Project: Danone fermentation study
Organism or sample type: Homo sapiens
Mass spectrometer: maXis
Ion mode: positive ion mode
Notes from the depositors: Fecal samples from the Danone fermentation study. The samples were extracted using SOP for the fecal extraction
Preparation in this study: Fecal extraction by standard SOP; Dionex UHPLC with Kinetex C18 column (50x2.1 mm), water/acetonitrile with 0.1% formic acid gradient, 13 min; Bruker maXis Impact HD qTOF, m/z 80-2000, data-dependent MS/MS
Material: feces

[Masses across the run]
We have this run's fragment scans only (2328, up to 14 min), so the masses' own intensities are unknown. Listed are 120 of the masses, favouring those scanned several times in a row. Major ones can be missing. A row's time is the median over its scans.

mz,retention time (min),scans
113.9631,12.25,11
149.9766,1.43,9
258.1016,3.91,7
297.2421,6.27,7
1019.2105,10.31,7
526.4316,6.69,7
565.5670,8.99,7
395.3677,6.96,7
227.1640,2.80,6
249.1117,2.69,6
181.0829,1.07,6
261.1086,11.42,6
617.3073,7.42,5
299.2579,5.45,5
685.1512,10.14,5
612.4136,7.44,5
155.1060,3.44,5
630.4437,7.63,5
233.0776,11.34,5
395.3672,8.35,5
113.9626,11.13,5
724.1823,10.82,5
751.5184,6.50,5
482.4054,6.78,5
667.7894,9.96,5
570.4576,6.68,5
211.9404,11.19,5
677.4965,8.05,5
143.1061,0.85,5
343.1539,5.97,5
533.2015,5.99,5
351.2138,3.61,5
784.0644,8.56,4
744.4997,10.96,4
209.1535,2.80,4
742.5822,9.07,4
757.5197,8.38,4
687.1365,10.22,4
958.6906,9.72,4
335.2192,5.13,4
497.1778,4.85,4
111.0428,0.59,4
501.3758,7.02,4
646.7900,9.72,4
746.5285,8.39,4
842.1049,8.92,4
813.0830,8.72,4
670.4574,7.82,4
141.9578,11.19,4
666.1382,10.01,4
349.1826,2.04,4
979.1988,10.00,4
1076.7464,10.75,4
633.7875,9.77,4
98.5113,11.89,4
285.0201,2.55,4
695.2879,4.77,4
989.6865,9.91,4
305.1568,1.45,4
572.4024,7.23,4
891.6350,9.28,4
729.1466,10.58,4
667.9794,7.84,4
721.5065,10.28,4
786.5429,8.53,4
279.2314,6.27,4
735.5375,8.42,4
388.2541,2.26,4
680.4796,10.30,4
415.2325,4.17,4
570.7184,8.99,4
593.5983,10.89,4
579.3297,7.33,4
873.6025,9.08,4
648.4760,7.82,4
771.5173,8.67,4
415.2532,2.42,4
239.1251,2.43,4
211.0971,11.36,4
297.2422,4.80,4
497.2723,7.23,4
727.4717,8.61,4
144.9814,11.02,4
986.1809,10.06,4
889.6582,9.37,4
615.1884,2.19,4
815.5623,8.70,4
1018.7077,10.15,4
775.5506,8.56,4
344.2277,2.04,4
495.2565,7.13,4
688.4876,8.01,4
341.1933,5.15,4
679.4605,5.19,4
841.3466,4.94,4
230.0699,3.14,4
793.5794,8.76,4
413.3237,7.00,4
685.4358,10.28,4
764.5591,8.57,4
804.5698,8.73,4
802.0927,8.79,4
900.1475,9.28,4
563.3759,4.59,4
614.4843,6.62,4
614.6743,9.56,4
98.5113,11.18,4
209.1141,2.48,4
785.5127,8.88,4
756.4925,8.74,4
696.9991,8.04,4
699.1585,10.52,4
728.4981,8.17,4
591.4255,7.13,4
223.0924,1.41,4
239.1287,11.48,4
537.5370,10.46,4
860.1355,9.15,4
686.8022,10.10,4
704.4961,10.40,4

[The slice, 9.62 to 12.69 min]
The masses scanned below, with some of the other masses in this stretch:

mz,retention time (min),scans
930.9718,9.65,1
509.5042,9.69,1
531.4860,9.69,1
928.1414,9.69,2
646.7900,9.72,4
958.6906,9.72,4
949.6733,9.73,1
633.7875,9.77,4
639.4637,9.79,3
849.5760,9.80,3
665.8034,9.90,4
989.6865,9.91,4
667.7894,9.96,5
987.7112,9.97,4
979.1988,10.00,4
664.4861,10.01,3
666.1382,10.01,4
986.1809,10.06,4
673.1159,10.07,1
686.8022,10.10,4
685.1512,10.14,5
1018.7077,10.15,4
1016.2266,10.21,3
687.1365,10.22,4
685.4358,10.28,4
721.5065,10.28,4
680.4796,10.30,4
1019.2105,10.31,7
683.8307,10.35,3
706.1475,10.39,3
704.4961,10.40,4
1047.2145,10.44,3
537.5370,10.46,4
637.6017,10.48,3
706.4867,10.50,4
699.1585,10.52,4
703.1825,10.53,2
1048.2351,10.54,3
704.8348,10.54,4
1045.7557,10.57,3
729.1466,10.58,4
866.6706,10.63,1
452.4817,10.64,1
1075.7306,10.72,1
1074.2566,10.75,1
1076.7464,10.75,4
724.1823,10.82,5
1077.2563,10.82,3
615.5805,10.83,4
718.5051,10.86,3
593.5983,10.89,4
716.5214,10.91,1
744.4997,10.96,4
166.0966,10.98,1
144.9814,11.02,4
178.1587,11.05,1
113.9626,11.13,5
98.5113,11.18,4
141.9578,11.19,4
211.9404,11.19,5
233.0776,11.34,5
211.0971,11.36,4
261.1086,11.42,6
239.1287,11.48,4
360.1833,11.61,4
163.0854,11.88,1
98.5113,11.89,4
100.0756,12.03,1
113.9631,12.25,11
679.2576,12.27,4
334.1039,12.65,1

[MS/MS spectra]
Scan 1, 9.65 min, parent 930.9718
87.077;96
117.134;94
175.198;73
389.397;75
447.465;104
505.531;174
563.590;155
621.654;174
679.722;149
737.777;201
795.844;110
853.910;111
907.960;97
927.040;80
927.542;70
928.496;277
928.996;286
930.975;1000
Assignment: Formula: undetermined. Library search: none.

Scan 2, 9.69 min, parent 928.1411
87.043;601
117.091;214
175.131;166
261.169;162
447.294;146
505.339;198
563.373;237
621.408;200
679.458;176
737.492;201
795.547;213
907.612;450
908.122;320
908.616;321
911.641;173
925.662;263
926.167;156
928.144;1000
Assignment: Low-mass fragments fit 117.091 C6H13O2+, 87.043 C4H7O2+. Formula: undetermined. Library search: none.

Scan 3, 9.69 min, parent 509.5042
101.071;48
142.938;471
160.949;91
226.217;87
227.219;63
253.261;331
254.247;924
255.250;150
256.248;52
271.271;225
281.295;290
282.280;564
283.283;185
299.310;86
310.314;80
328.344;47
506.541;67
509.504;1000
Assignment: [M+H]+ of C32H64N2O2; a weak lead is N-[2-(tetradecanoylamino)ethyl]hexadecanamide, CCCCCCCCCCCCCCCC(=O)NCCNC(=O)CCCCCCCCCCCCC or something close to it. (p = 0.61).
Peak formulas, by exact mass: 101.071 C4H9N2O+; 226.217 C14H28NO+; 254.247 C16H32NO+; 281.295 C18H37N2+; 282.280 C18H36NO+; 509.504 C32H65N2O2+ precursor

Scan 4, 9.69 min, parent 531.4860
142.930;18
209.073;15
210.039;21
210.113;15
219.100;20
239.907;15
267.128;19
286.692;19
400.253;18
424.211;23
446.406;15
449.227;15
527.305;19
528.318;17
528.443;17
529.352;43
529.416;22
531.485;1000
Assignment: Elutes with scan 3, and together they fit one molecule, C32H64N2O2, as [M+H]+ there and [M+Na]+ here. So this ion is probably C32H64N2NaO2+.

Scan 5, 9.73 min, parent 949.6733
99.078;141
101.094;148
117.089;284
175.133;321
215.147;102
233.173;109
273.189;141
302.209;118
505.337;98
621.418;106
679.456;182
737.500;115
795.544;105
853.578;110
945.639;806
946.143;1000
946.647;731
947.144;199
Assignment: Formula: undetermined. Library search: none.

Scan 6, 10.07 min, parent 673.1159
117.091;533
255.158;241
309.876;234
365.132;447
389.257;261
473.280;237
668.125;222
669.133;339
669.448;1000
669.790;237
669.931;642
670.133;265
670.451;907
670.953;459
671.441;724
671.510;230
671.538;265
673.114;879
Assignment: Low-mass fragments fit 117.091 C6H13O2+. Formula: undetermined. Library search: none.

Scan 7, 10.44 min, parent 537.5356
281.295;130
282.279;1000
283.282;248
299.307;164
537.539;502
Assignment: Candidate ion formulas, none certain: C34H69N2O2+ 0.20. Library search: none.

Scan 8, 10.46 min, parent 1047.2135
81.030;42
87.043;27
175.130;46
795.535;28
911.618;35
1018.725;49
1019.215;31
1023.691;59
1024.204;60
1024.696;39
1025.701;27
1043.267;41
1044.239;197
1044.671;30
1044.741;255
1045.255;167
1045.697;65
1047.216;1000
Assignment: Mass differences fit CO to 1019.215. Formula: undetermined. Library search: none.

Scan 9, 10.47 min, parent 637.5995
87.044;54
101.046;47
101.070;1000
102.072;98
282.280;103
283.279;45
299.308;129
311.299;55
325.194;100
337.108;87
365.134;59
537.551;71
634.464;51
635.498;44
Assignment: Reads as inorganic or metal-containing ion. A better scan would help confirm this. (p = 0.78)

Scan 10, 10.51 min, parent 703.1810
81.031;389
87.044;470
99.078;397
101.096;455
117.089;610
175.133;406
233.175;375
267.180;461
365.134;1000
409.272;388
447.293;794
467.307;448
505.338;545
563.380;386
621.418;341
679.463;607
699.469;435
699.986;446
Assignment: Low-mass fragments fit 101.096 C6H13O+, 87.044 C4H7O2+. Formula: undetermined. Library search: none.

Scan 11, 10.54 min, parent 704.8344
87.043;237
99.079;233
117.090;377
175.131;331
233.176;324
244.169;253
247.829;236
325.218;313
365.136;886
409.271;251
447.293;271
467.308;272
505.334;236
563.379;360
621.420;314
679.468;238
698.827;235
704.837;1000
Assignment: Low-mass fragments fit 87.043 C4H7O2+. Formula: undetermined. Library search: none.

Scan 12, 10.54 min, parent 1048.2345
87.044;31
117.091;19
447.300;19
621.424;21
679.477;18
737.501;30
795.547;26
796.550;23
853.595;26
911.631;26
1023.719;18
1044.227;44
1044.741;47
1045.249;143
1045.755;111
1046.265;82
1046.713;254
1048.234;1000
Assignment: Low-mass fragments fit 117.091 C6H13O2+, 87.044 C4H7O2+. Formula: undetermined. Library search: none.

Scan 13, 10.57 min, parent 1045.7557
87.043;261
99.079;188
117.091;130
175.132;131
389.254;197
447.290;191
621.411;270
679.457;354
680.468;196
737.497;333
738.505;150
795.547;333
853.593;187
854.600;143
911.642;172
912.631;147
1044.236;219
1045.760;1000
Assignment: Low-mass fragments fit 117.091 C6H13O2+, 87.043 C4H7O2+. Formula: undetermined. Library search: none.

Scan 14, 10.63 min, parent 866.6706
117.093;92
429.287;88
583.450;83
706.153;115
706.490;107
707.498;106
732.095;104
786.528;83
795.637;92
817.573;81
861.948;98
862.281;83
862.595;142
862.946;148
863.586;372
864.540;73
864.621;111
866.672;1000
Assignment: Ion formula probably C48H93NNaO10+. This ion alone may not settle the call.

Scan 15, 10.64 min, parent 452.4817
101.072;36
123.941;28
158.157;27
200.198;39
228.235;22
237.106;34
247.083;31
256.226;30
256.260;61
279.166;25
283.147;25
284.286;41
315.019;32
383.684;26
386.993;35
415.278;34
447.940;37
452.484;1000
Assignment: Ion formula probably C30H62NO+. A better scan would help confirm this.

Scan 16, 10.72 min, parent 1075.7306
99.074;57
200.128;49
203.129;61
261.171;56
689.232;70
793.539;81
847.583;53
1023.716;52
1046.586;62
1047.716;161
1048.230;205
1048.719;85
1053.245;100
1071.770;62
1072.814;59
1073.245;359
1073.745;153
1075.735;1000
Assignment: Mass differences fit HCN to 1048.719. Formula: undetermined. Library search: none.

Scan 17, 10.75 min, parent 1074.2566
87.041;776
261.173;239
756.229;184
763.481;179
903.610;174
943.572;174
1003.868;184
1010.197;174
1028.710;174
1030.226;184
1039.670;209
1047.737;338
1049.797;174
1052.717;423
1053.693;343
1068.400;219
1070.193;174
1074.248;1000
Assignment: Formula: undetermined. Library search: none.

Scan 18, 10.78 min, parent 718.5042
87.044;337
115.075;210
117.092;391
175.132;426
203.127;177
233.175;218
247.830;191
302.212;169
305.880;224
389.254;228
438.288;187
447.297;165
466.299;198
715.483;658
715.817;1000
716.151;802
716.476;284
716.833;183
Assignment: Low-mass fragments fit 117.092 C6H13O2+, 87.044 C4H7O2+. Formula: undetermined. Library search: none.

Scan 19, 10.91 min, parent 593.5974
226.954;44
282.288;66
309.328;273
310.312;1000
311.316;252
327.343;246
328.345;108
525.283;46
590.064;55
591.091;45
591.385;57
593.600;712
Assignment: Ion formula probably C38H77N2O2+.

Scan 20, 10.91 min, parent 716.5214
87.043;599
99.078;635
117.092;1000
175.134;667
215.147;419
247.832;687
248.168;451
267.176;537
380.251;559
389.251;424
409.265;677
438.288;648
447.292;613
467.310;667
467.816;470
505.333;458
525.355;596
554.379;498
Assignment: Low-mass fragments fit 117.092 C6H13O2+, 87.043 C4H7O2+. Formula: undetermined. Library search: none.

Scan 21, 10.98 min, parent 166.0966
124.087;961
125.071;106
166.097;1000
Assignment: Ion formula probably C8H12N3O+. A better scan would help confirm this. (p = 0.71).
Peak formulas, by exact mass: 124.087 C6H10N3+ (loss of C2H2O); 125.071 C6H9N2O+ (loss of C2H3N); 166.097 C8H12N3O+ precursor

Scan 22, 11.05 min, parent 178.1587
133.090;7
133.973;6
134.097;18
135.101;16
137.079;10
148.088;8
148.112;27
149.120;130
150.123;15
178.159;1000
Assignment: Ion C12H20N+, likely [M+H]+ of C12H19N; structure open. (p = 0.93).
Peak formulas, by exact mass: 134.097 C9H12N+ (loss of C3H8); 148.112 C10H14N+ (loss of C2H6); 149.120 C10H15N+•; 178.159 C12H20N+ precursor

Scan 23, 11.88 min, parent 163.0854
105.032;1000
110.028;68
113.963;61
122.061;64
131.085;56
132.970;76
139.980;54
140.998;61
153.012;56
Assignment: Ion formula probably C9H11N2O+. A better scan would help confirm this.

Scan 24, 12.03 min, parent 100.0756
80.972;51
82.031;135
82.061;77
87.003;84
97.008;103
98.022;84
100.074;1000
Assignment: Ion formula probably C5H10NO+.

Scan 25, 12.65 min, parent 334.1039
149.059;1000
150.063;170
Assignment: Candidate ion formulas, none certain: C15H16N3O6+ 0.33. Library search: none.

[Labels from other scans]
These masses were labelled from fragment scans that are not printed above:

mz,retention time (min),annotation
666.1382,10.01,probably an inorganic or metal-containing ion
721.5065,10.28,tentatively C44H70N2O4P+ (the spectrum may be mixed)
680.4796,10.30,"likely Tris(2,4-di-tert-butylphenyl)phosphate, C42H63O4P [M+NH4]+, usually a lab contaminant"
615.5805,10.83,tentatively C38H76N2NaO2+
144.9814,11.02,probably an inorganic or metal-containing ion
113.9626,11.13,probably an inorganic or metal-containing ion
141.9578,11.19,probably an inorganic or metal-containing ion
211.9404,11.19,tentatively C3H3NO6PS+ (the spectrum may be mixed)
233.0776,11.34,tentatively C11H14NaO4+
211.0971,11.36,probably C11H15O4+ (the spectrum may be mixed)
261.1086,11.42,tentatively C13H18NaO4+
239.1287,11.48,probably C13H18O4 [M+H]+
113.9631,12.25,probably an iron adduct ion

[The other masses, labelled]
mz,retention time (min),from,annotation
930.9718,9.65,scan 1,unknown
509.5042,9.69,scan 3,"tentatively N-[2-(tetradecanoylamino)ethyl]hexadecanamide or an isomer, C32H64N2O2 [M+H]+, usually a lab contaminant"
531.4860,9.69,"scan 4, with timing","probably [M+Na]+ of the molecule that gives 509.5042 (C32H64N2O2), usually a lab contaminant"
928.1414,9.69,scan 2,unknown
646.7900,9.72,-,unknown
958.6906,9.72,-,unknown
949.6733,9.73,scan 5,unknown
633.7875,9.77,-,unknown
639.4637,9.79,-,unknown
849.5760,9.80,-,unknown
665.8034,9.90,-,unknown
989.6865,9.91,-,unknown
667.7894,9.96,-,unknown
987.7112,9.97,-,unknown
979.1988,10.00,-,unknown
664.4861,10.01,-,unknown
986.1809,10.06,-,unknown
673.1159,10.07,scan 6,unknown
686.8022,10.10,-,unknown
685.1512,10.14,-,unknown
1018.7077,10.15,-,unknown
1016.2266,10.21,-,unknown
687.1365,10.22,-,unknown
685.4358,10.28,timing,"probably [M+Na]+ of the molecule that gives 680.4796 (likely Tris(2,4-di-tert-butylphenyl)phosphate), usually a lab contaminant"
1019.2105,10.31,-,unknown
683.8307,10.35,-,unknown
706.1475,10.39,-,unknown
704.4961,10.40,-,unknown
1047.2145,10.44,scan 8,unknown
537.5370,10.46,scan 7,unknown
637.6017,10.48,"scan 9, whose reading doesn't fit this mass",unknown
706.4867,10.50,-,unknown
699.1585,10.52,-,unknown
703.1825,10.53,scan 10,unknown
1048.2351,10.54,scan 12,unknown
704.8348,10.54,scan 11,unknown
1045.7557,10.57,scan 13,unknown
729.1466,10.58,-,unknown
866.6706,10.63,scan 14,tentatively C48H93NNaO10+
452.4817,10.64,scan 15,tentatively C30H62NO+
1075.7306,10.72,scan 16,unknown
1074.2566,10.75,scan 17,unknown
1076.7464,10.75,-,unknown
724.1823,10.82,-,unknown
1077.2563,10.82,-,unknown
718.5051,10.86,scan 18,unknown
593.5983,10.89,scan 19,tentatively C38H77N2O2+
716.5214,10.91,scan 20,unknown
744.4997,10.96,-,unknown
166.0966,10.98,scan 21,tentatively C8H12N3O+
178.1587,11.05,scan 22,probably C12H19N [M+H]+
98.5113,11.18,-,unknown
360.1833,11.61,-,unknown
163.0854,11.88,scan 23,tentatively C9H11N2O+
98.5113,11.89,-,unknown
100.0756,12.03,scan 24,tentatively C5H10NO+
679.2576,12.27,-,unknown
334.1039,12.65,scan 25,unknown

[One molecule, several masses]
- At 9.69 min, 2 masses probably come from one molecule, tentatively N-[2-(tetradecanoylamino)ethyl]hexadecanamide or an isomer (C32H64N2O2), usually a lab contaminant: 509.5042 [M+H]+ and 531.4860 [M+Na]+.
- At 10.30 min, 2 masses probably come from one molecule, likely Tris(2,4-di-tert-butylphenyl)phosphate (C42H63O4P), usually a lab contaminant: 680.4796 [M+NH4]+ and 685.4358 [M+Na]+.